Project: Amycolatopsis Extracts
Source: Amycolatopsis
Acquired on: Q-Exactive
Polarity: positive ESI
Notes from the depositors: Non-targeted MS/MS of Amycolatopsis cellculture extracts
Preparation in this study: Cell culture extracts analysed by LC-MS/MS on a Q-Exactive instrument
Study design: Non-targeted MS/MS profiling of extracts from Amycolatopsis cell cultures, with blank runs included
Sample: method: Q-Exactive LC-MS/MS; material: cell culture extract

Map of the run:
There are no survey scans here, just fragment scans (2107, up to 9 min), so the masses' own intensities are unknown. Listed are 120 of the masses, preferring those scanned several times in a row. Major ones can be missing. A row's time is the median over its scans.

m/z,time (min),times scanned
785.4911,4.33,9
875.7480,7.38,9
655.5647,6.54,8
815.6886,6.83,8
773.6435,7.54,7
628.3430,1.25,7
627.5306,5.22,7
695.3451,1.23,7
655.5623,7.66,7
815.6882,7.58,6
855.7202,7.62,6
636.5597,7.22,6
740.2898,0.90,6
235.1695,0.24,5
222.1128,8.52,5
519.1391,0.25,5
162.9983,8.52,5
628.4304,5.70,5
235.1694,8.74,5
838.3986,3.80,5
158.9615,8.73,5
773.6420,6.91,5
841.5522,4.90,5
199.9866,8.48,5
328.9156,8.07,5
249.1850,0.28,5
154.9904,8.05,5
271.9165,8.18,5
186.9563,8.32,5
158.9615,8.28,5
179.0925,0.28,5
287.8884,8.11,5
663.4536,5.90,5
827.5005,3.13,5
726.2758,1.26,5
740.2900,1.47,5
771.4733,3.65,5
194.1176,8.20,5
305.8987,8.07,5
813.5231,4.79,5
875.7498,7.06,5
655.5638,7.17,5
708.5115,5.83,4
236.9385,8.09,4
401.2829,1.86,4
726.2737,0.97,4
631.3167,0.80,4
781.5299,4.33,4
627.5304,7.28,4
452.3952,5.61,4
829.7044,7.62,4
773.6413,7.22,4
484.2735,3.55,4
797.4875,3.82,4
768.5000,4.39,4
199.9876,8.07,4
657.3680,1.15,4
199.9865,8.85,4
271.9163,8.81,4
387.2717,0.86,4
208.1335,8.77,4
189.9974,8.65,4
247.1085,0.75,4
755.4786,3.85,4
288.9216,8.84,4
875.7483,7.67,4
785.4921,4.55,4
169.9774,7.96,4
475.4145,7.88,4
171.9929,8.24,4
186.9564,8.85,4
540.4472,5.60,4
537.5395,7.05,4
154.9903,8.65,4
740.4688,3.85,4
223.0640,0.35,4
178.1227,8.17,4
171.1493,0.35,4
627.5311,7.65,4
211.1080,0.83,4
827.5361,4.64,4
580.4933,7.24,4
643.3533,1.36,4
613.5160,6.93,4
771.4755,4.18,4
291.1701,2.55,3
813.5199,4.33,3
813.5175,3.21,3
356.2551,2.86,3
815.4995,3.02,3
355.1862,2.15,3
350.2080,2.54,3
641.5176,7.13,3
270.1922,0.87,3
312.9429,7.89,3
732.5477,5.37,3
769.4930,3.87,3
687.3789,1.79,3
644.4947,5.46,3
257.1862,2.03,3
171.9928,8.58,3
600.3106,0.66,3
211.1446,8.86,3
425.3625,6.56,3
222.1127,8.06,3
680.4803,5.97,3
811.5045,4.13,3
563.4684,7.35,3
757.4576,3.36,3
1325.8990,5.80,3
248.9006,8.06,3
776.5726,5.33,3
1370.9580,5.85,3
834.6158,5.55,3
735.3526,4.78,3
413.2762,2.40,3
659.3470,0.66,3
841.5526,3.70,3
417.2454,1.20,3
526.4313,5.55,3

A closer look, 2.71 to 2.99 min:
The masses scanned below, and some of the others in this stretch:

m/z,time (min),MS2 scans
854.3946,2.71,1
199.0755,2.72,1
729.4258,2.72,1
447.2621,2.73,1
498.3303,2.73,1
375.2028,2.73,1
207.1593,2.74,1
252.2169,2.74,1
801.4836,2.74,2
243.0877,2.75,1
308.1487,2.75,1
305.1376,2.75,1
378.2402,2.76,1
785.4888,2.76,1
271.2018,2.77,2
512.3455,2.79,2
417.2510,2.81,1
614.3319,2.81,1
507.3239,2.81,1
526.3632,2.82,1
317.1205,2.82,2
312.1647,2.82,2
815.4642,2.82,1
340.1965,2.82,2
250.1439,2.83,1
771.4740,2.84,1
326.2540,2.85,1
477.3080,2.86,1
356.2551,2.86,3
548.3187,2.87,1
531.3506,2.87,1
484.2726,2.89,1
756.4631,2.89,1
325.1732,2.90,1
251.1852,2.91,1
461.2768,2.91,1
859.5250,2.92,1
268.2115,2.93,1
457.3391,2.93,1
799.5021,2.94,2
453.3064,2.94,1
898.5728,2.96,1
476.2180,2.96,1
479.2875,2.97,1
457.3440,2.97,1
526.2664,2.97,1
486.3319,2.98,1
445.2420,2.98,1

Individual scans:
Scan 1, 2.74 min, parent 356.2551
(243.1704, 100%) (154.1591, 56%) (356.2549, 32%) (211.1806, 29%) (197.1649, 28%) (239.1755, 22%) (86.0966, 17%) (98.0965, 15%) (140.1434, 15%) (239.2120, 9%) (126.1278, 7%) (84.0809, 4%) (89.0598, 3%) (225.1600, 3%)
Likely formula C18H33N3O4 ([M+H]+, ion C18H34N3O4+). Likely class: Carboxylic acids and derivatives.
Fragment ions: 84.0809: C5H10N+; 86.0966: C5H12N+; 98.0965: C6H12N+; 126.1278: C8H16N+; 140.1434: C9H18N+; 154.1591: C10H20N+; 197.1649: C11H21N2O+; 211.1806: C12H23N2O+; 239.1755: C13H23N2O2+; 239.2120: C14H27N2O+; 243.1704: C12H23N2O3+; 356.2549: C18H34N3O4+ (precursor)

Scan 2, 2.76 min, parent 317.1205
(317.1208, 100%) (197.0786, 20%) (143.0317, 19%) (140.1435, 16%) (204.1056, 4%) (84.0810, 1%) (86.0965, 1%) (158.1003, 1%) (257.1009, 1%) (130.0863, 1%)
Likely formula C12H22O8 ([M+Na]+, ion C12H22NaO8+).
Fragment ions: 143.0317: C4H8NaO4+; 197.0786: C8H14NaO4+; 317.1208: C12H22NaO8+ (precursor)

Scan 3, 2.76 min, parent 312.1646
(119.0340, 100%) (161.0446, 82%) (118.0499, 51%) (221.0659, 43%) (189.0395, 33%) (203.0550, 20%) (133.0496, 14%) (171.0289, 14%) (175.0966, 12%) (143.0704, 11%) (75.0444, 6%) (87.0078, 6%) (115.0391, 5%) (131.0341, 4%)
Comes out with scan 2, and the two masses fit one molecule, C12H22O8, as [M+Na]+ there and [M+NH4]+ here. That would make the ion C12H26NO8+.
Fragment ions: 75.0444: C3H7O2+; 87.0078: C3H3O3+; 115.0391: C5H7O3+; 119.0340: C4H7O4+; 131.0341: C5H7O4+; 133.0496: C5H9O4+; 143.0704: C7H11O3+; 161.0446: C6H9O5+; 171.0289: C7H7O5+; 175.0966: C8H15O4+

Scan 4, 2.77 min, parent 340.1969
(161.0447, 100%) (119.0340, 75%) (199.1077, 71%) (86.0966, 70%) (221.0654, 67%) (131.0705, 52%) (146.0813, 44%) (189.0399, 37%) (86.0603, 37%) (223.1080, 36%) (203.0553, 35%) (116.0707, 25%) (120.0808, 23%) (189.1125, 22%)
Small ions: 146.0813 C6H12NO3+, 120.0808 C8H10N+, 116.0707 C5H10NO2+, 86.0966 C5H12N+, 86.0603 C4H8NO+.

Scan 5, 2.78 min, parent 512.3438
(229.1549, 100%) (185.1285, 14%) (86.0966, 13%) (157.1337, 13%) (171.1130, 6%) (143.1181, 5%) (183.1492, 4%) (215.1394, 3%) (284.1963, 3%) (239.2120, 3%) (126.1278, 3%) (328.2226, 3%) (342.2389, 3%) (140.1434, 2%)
Ion formula C25H46N5O6+; adduct and structure open.
Fragment ions: 86.0966: C5H12N+; 143.1181: C7H15N2O+; 157.1337: C8H17N2O+; 171.1130: C8H15N2O2+; 185.1285: C9H17N2O2+; 229.1549: C11H21N2O3+

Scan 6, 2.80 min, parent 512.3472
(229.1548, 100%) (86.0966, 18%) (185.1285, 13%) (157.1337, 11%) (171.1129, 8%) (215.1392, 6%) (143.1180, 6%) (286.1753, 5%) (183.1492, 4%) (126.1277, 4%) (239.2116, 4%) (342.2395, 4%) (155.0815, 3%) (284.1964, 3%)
Likely formula C25H45N5O6 ([M+H]+, ion C25H46N5O6+).
Fragment ions: 86.0966: C5H12N+; 143.1180: C7H15N2O+; 157.1337: C8H17N2O+; 171.1129: C8H15N2O2+; 183.1492: C10H19N2O+; 185.1285: C9H17N2O2+; 215.1392: C10H19N2O3+; 229.1548: C11H21N2O3+; 286.1753: C13H24N3O4+

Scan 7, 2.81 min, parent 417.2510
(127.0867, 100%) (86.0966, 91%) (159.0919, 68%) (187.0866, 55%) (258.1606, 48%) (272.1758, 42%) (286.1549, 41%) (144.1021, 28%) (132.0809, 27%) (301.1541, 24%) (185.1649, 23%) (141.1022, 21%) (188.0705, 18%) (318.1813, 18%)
[M+H]+ of C22H32N4O4; a weak lead is CC(C)CC(NC(=O)C(N)C(C)C)C(=O)NC(Cc1c[nH]c2ccccc12)C(=O)O or something close to it.
Fragment ions: 86.0966: C5H12N+; 127.0867: C6H11N2O+; 132.0809: C9H10N+; 141.1022: C7H13N2O+; 144.1021: C7H14NO2+; 159.0919: C10H11N2+; 185.1649: C10H21N2O+; 187.0866: C11H11N2O+; 188.0705: C11H10NO2+; 258.1606: C15H20N3O+; 272.1758: C16H22N3O+; 286.1549: C16H20N3O2+; 301.1541: C17H21N2O3+; 318.1813: C17H24N3O3+ loss of C5H9NO

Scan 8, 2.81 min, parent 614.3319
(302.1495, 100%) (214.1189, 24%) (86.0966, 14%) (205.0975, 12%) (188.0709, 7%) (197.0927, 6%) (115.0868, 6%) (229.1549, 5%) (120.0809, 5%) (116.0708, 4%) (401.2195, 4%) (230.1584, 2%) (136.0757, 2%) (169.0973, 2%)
Small ions: 115.0868 C5H11N2O+, 86.0966 C5H12N+.

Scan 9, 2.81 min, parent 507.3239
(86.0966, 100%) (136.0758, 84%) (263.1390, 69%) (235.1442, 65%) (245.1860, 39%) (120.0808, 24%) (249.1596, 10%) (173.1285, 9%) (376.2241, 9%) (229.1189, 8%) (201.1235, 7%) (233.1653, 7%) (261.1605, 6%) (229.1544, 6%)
Small ions: 120.0808 C8H10N+, 86.0966 C5H12N+. Ranked ion formulas (unconfirmed): C28H47N2O4S+, score 0.14.

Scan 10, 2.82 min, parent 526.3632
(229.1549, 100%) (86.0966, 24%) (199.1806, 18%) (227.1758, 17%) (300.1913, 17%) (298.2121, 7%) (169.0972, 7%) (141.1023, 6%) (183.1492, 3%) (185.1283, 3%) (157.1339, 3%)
Likely formula C26H47N5O6 ([M+H]+, ion C26H48N5O6+).
Fragment ions: 86.0966: C5H12N+; 141.1023: C7H13N2O+; 169.0972: C8H13N2O2+; 199.1806: C11H23N2O+; 227.1758: C12H23N2O2+; 229.1549: C11H21N2O3+; 298.2121: C15H28N3O3+; 300.1913: C14H26N3O4+

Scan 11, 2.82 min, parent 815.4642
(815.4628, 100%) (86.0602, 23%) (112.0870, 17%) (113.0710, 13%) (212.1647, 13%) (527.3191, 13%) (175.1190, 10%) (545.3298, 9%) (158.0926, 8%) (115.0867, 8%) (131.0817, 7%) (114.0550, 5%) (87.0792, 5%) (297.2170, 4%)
Small ions: 131.0817 C5H11N2O2+, 115.0867 C5H11N2O+, 114.0550 C5H8NO2+, 113.0710 C5H9N2O+, 86.0602 C4H8NO+.

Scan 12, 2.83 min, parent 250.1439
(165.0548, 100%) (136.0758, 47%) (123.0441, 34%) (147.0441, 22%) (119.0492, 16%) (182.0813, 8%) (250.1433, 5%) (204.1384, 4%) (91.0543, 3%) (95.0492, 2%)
Ion formula C14H20NO3+; adduct and structure open.
Fragment ions: 119.0492: C8H7O+; 123.0441: C7H7O2+; 136.0758: C8H10NO+; 147.0441: C9H7O2+; 165.0548: C9H9O3+ loss of C5H11N; 182.0813: C9H12NO3+ loss of C5H8; 204.1384: C13H18NO+ loss of CH2O2; 250.1433: C14H20NO3+ (precursor)

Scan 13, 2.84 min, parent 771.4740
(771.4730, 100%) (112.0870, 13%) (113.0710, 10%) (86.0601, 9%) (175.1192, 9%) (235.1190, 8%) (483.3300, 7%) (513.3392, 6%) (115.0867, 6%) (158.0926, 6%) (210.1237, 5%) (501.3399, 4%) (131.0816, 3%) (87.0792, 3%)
Tentative composition C34H63N10O10+.
Fragment ions: 86.0601: C4H8NO+; 112.0870: C5H10N3+; 113.0710: C5H9N2O+; 115.0867: C5H11N2O+; 131.0816: C5H11N2O2+; 158.0926: C6H12N3O2+; 175.1192: C6H15N4O2+; 210.1237: C10H16N3O2+; 771.4730: C34H63N10O10+ (precursor)

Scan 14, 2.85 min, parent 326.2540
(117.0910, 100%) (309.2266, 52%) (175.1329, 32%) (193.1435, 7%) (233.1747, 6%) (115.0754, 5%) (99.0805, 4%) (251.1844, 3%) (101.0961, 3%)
[M+NH4]+ of C15H32O6; a weak lead is PPG (5), CC(O)COC(C)COC(C)COC(C)COC(C)CO or something close to it.
Fragment ions: 99.0805: C6H11O+; 115.0754: C6H11O2+; 117.0910: C6H13O2+; 175.1329: C9H19O3+; 193.1435: C9H21O4+; 233.1747: C12H25O4+; 309.2266: C15H33O6+ loss of NH3
Ranked candidates for C15H32O6 [M+NH4]+: PPG (5), CC(O)COC(C)COC(C)COC(C)COC(C)CO: 0.33; OCCCOCCCOCCCOCCCOCCCO: 0.22; CC(O)COCC(C)OCC(C)OCC(C)OCC(C)O (in silico): 0.06; CC(O)COC(C)COCC(C)OCC(C)OCC(C)O: 0.04; CC(O)COCC(C)OC(C)COCC(C)OC(C)CO: 0.03; none of these: 0.32

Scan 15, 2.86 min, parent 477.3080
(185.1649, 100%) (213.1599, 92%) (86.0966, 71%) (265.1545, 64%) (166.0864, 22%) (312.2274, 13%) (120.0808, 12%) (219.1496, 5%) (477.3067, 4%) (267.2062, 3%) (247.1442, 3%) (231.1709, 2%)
Likely formula C25H40N4O5 ([M+H]+, ion C25H41N4O5+).
Fragment ions: 86.0966: C5H12N+; 120.0808: C8H10N+; 166.0864: C9H12NO2+; 185.1649: C10H21N2O+; 213.1599: C11H21N2O2+; 219.1496: C13H19N2O+; 265.1545: C14H21N2O3+; 312.2274: C16H30N3O3+; 477.3067: C25H41N4O5+ (precursor)
Ranked candidates for C25H40N4O5 [M+H]+: CC(C)CC(N)C(=O)NC(C(=O)NC(C(=O)NC(Cc1ccccc1)C(=O)O)C(C)C)C(C)C (in silico): 0.11; CCC(C)C(N)C(=O)NC(C(=O)NC(C(=O)NC(Cc1ccccc1)C(=O)O)C(C)C)C(C)C (in silico): 0.07; none of these: 0.82

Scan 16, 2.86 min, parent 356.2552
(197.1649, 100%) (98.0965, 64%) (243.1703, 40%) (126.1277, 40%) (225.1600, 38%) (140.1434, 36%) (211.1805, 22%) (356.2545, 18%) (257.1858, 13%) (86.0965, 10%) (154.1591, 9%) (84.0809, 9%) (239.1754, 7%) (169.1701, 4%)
Tentative composition C18H34N3O4+.
Fragment ions: 84.0809: C5H10N+; 86.0965: C5H12N+; 98.0965: C6H12N+; 126.1277: C8H16N+; 140.1434: C9H18N+; 154.1591: C10H20N+; 169.1701: C10H21N2+; 197.1649: C11H21N2O+; 211.1805: C12H23N2O+; 225.1600: C12H21N2O2+; 239.1754: C13H23N2O2+; 243.1703: C12H23N2O3+; 257.1858: C13H25N2O3+ loss of C5H9NO; 356.2545: C18H34N3O4+ (precursor)

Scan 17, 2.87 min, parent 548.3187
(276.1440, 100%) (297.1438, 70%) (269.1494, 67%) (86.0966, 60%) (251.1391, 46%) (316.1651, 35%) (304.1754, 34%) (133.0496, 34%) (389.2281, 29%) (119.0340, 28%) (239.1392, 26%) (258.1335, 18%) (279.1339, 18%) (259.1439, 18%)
Small ions: 86.0966 C5H12N+.

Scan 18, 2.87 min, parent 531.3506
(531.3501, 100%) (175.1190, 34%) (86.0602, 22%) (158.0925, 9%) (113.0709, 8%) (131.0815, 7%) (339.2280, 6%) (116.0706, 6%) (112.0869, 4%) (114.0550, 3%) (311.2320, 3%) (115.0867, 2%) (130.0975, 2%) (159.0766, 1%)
Small ions: 131.0815 C5H11N2O2+, 116.0706 C5H10NO2+, 115.0867 C5H11N2O+, 114.0550 C5H8NO2+, 113.0709 C5H9N2O+, 86.0602 C4H8NO+. Ranked ion formulas (unconfirmed): C24H47N6O7+, score 0.20.

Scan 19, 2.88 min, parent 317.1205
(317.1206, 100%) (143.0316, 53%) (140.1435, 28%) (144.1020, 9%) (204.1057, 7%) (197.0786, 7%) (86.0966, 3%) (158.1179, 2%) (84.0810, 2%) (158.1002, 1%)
Likely formula C12H22O8 ([M+Na]+, ion C12H22NaO8+).
Fragment ions: 143.0316: C4H8NaO4+; 197.0786: C8H14NaO4+; 317.1206: C12H22NaO8+ (precursor)

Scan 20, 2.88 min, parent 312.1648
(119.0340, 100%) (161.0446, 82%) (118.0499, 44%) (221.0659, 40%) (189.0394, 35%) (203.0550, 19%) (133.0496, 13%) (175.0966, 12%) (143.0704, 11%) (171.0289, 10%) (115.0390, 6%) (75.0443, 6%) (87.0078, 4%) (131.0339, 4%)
Appears at about the same time as scan 2, and together they fit one molecule, C12H22O8, as [M+Na]+ there and [M+NH4]+ here. The ion is then C12H26NO8+.
Fragment ions: 75.0443: C3H7O2+; 87.0078: C3H3O3+; 115.0390: C5H7O3+; 119.0340: C4H7O4+; 133.0496: C5H9O4+; 143.0704: C7H11O3+; 161.0446: C6H9O5+; 171.0289: C7H7O5+; 175.0966: C8H15O4+

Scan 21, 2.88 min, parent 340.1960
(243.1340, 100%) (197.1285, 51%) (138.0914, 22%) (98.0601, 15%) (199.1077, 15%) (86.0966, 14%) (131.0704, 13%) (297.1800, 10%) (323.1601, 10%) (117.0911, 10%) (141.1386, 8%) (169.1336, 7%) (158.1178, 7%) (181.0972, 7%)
Small ions: 158.1178 C8H16NO2+, 141.1386 C8H17N2+, 86.0966 C5H12N+.

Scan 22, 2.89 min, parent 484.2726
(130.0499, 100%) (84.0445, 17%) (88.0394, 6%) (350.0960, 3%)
Small ions: 130.0499 C5H8NO3+, 88.0394 C3H6NO2+, 84.0445 C4H6NO+. Ranked ion formulas (unconfirmed): C25H42NO6S+, score 0.45.

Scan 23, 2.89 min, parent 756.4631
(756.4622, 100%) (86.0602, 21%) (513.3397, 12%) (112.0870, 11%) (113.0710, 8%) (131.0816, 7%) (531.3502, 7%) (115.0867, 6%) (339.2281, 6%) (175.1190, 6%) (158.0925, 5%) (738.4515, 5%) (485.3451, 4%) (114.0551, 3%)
Neutral losses: H2O to 738.4515. Small ions: 131.0816 C5H11N2O2+, 115.0867 C5H11N2O+, 114.0551 C5H8NO2+, 113.0710 C5H9N2O+, 86.0602 C4H8NO+.

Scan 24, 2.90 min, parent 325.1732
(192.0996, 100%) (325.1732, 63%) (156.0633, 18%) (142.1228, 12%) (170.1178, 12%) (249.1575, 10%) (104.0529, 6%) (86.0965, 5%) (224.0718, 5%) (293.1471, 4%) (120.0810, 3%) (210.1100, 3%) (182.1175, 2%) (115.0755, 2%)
Tentative composition C14H26N2NaO5+.
Fragment ions: 86.0965: C5H12N+; 142.1228: C8H16NO+; 156.0633: C5H11NNaO3+; 170.1178: C9H16NO2+; 192.0996: C9H15NNaO2+; 249.1575: C12H22N2NaO2+ loss of C2H4O3; 325.1732: C14H26N2NaO5+ (precursor)

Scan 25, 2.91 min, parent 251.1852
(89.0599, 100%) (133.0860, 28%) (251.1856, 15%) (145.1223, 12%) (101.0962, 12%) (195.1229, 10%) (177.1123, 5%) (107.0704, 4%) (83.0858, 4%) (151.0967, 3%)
Neutral formula C12H26O5 ([M+H]+); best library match Tetraethyleneglycol monobutyl ether, SMILES CCCCOCCOCCOCCOCCO.
Fragment ions: 83.0858: C6H11+; 89.0599: C4H9O2+ (piece *CCOCCO); 101.0962: C6H13O+ (piece *CCOCCCC); 107.0704: C4H11O3+ (piece *OCCOCCO); 133.0860: C6H13O3+ (piece *CCOCCOCCO); 145.1223: C8H17O2+ (piece *CCOCCOCCCC); 151.0967: C6H15O4+ (piece *OCCOCCOCCO); 177.1123: C8H17O4+ (piece *CCOCCOCCOCCO); 195.1229: C8H19O5+ (piece *OCCOCCOCCOCCO); 251.1856: C12H27O5+ (precursor)

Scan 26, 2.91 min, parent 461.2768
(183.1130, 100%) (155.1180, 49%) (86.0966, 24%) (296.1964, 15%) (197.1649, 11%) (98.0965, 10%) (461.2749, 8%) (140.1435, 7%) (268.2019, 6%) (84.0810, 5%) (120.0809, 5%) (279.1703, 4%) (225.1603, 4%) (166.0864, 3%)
Likely formula C24H36N4O5 ([M+H]+, ion C24H37N4O5+).
Fragment ions: 84.0810: C5H10N+; 86.0966: C5H12N+; 98.0965: C6H12N+; 120.0809: C8H10N+; 140.1435: C9H18N+; 155.1180: C8H15N2O+; 183.1130: C9H15N2O2+; 197.1649: C11H21N2O+; 225.1603: C12H21N2O2+; 268.2019: C14H26N3O2+; 279.1703: C15H23N2O3+; 296.1964: C15H26N3O3+; 461.2749: C24H37N4O5+ (precursor)

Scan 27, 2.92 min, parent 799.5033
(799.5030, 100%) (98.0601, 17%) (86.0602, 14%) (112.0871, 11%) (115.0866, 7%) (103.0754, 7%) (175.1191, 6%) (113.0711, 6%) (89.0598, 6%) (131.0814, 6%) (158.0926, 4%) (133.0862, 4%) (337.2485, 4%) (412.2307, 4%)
Likely formula C36H66N10O10 ([M+H]+, ion C36H67N10O10+).
Fragment ions: 86.0602: C4H8NO+; 98.0601: C5H8NO+; 103.0754: C5H11O2+; 112.0871: C5H10N3+; 113.0711: C5H9N2O+; 115.0866: C5H11N2O+; 131.0814: C5H11N2O2+; 158.0926: C6H12N3O2+; 175.1191: C6H15N4O2+; 337.2485: C19H33N2O3+; 799.5030: C36H67N10O10+ (precursor)
Ranked candidates for C36H66N10O10 [M+H]+: CCCCCCCCCCCCC(=O)NC(CCCN(O)C=O)C(=O)NC(CCCNC(=N)N)C(=O)N(O)CCCC1NC(=O)C(CCCN(O)C=O)NC1=O (in silico): 0.07; CC(C)CCCCCCCCCC(=O)NC(CCCN(O)C=O)C(=O)NC(CCCNC(=N)N)C(=O)N(O)CCCC1NC(=O)C(CCCN(O)C=O)NC1=O (in silico): 0.05; CCC(C)CCCCCCCCC(=O)NC(CCCN(O)C=O)C(=O)NC(CCCNC(=N)N)C(=O)N(O)CCCC1NC(=O)C(CCCN(O)C=O)NC1=O (in silico): 0.03; none of these: 0.85

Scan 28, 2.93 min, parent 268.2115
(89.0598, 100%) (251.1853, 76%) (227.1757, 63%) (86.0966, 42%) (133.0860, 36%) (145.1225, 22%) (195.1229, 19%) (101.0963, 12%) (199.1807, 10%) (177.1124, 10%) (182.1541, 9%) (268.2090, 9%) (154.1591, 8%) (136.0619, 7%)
Elutes with scan 25, and the two masses fit one molecule, C12H26O5, as [M+H]+ there and [M+NH4]+ here. That would make the ion C12H30NO5+.
Fragment ions: 89.0598: C4H9O2+; 101.0963: C6H13O+; 133.0860: C6H13O3+; 145.1225: C8H17O2+; 154.1591: C10H20N+; 182.1541: C11H20NO+; 195.1229: C8H19O5+ loss of C4H11N; 251.1853: C12H27O5+ loss of NH3; 268.2090: C12H30NO5+ (precursor)

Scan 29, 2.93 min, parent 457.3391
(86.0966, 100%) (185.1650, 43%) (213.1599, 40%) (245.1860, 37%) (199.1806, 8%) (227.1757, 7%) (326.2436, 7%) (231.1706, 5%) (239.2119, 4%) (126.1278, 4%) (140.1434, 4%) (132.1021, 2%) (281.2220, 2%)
Likely formula C23H44N4O5 ([M+H]+, ion C23H45N4O5+).
Fragment ions: 86.0966: C5H12N+; 185.1650: C10H21N2O+; 199.1806: C11H23N2O+; 213.1599: C11H21N2O2+; 227.1757: C12H23N2O2+; 231.1706: C11H23N2O3+; 239.2119: C14H27N2O+; 245.1860: C12H25N2O3+; 326.2436: C17H32N3O3+

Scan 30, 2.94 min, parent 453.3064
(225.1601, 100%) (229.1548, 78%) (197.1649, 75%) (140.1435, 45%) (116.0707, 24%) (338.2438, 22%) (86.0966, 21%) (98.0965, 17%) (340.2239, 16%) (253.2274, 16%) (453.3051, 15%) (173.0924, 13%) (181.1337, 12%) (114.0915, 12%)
Tentative composition C23H41N4O5+.
Fragment ions: 86.0966: C5H12N+; 98.0965: C6H12N+; 114.0915: C6H12NO+; 116.0707: C5H10NO2+; 140.1435: C9H18N+; 173.0924: C7H13N2O3+; 181.1337: C10H17N2O+; 197.1649: C11H21N2O+; 225.1601: C12H21N2O2+; 229.1548: C11H21N2O3+; 253.2274: C15H29N2O+; 338.2438: C18H32N3O3+; 340.2239: C17H30N3O4+; 453.3051: C23H41N4O5+ (precursor)

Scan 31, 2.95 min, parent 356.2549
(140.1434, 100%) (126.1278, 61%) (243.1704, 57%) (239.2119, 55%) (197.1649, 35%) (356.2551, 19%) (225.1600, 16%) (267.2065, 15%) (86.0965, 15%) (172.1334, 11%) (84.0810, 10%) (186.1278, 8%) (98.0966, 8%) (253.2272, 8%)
Tentative composition C18H34N3O4+.
Fragment ions: 84.0810: C5H10N+; 86.0965: C5H12N+; 98.0966: C6H12N+; 126.1278: C8H16N+; 140.1434: C9H18N+; 172.1334: C9H18NO2+; 186.1278: C13H16N+; 197.1649: C11H21N2O+; 225.1600: C12H21N2O2+; 239.2119: C14H27N2O+; 243.1704: C12H23N2O3+; 253.2272: C15H29N2O+; 267.2065: C15H27N2O2+ loss of C3H7NO2; 356.2551: C18H34N3O4+ (precursor)

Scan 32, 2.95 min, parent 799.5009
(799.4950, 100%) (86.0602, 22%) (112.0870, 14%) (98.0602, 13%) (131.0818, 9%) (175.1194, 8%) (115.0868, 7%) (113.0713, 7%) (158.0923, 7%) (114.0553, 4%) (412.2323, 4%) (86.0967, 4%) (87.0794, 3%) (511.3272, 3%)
Small ions: 158.0923 C6H12N3O2+, 115.0868 C5H11N2O+, 114.0553 C5H8NO2+, 113.0713 C5H9N2O+, 86.0967 C5H12N+, 86.0602 C4H8NO+.

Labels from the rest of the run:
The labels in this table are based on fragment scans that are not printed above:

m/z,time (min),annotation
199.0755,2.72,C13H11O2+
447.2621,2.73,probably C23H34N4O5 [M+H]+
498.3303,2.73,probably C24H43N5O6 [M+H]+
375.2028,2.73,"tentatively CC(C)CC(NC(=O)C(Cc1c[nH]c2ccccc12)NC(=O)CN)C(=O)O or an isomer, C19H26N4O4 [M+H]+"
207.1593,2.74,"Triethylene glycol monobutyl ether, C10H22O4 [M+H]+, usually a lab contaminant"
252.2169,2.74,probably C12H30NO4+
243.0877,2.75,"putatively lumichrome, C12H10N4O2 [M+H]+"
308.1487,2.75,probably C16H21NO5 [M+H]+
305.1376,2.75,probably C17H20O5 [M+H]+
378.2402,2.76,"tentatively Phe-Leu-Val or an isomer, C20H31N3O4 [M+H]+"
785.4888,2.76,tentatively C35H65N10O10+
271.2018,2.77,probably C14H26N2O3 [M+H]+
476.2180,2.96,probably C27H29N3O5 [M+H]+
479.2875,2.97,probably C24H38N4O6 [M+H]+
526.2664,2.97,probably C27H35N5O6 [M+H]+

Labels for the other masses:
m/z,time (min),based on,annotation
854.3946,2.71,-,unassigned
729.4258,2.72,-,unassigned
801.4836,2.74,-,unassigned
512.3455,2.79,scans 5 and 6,probably C25H45N5O6 [M+H]+
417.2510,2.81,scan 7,"tentatively CC(C)CC(NC(=O)C(N)C(C)C)C(=O)NC(Cc1c[nH]c2ccccc12)C(=O)O or an isomer, C22H32N4O4 [M+H]+"
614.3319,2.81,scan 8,unassigned
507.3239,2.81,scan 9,unassigned
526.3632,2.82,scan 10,probably C26H47N5O6 [M+H]+
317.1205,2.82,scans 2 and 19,probably C12H22O8 [M+Na]+
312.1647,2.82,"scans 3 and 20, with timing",probably [M+NH4]+ of the molecule that gives 317.1205 (C12H22O8)
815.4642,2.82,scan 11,unassigned
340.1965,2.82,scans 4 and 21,unassigned
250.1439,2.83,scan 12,C14H20NO3+
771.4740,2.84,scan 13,tentatively C34H63N10O10+
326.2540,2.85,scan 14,"tentatively PPG (5) or an isomer, C15H32O6 [M+NH4]+, usually a lab contaminant"
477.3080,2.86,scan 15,probably C25H40N4O5 [M+H]+
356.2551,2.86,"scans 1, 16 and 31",probably C18H33N3O4 [M+H]+
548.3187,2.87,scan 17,unassigned
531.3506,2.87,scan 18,unassigned
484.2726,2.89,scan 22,unassigned
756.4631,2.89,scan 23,unassigned
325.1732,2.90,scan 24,tentatively C14H26N2NaO5+
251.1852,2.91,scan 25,"putatively Tetraethyleneglycol monobutyl ether, C12H26O5 [M+H]+, usually a lab contaminant"
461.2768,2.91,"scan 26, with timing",probably [M+H-H2O]+ of the molecule that gives 479.2875 (C24H38N4O6)
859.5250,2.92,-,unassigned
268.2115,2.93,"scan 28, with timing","probably [M+NH4]+ of the molecule that gives 251.1852 (putatively Tetraethyleneglycol monobutyl ether), usually a lab contaminant"
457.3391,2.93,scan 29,probably C23H44N4O5 [M+H]+
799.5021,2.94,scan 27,probably C36H66N10O10 [M+H]+
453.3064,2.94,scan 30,tentatively C23H41N4O5+
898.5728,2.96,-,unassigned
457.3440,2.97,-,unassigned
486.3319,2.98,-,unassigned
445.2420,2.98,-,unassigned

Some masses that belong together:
- At 2.82 min, 2 masses probably come from one molecule, C12H22O8: 317.1205 [M+Na]+ and 312.1647 [M+NH4]+.
- At 2.91 min, 2 masses probably come from one molecule, putatively Tetraethyleneglycol monobutyl ether (C12H26O5), usually a lab contaminant: 251.1852 [M+H]+ and 268.2115 [M+NH4]+.
- At 2.97 min, 2 masses probably come from one molecule, C24H38N4O6: 479.2875 [M+H]+ and 461.2768 [M+H-H2O]+.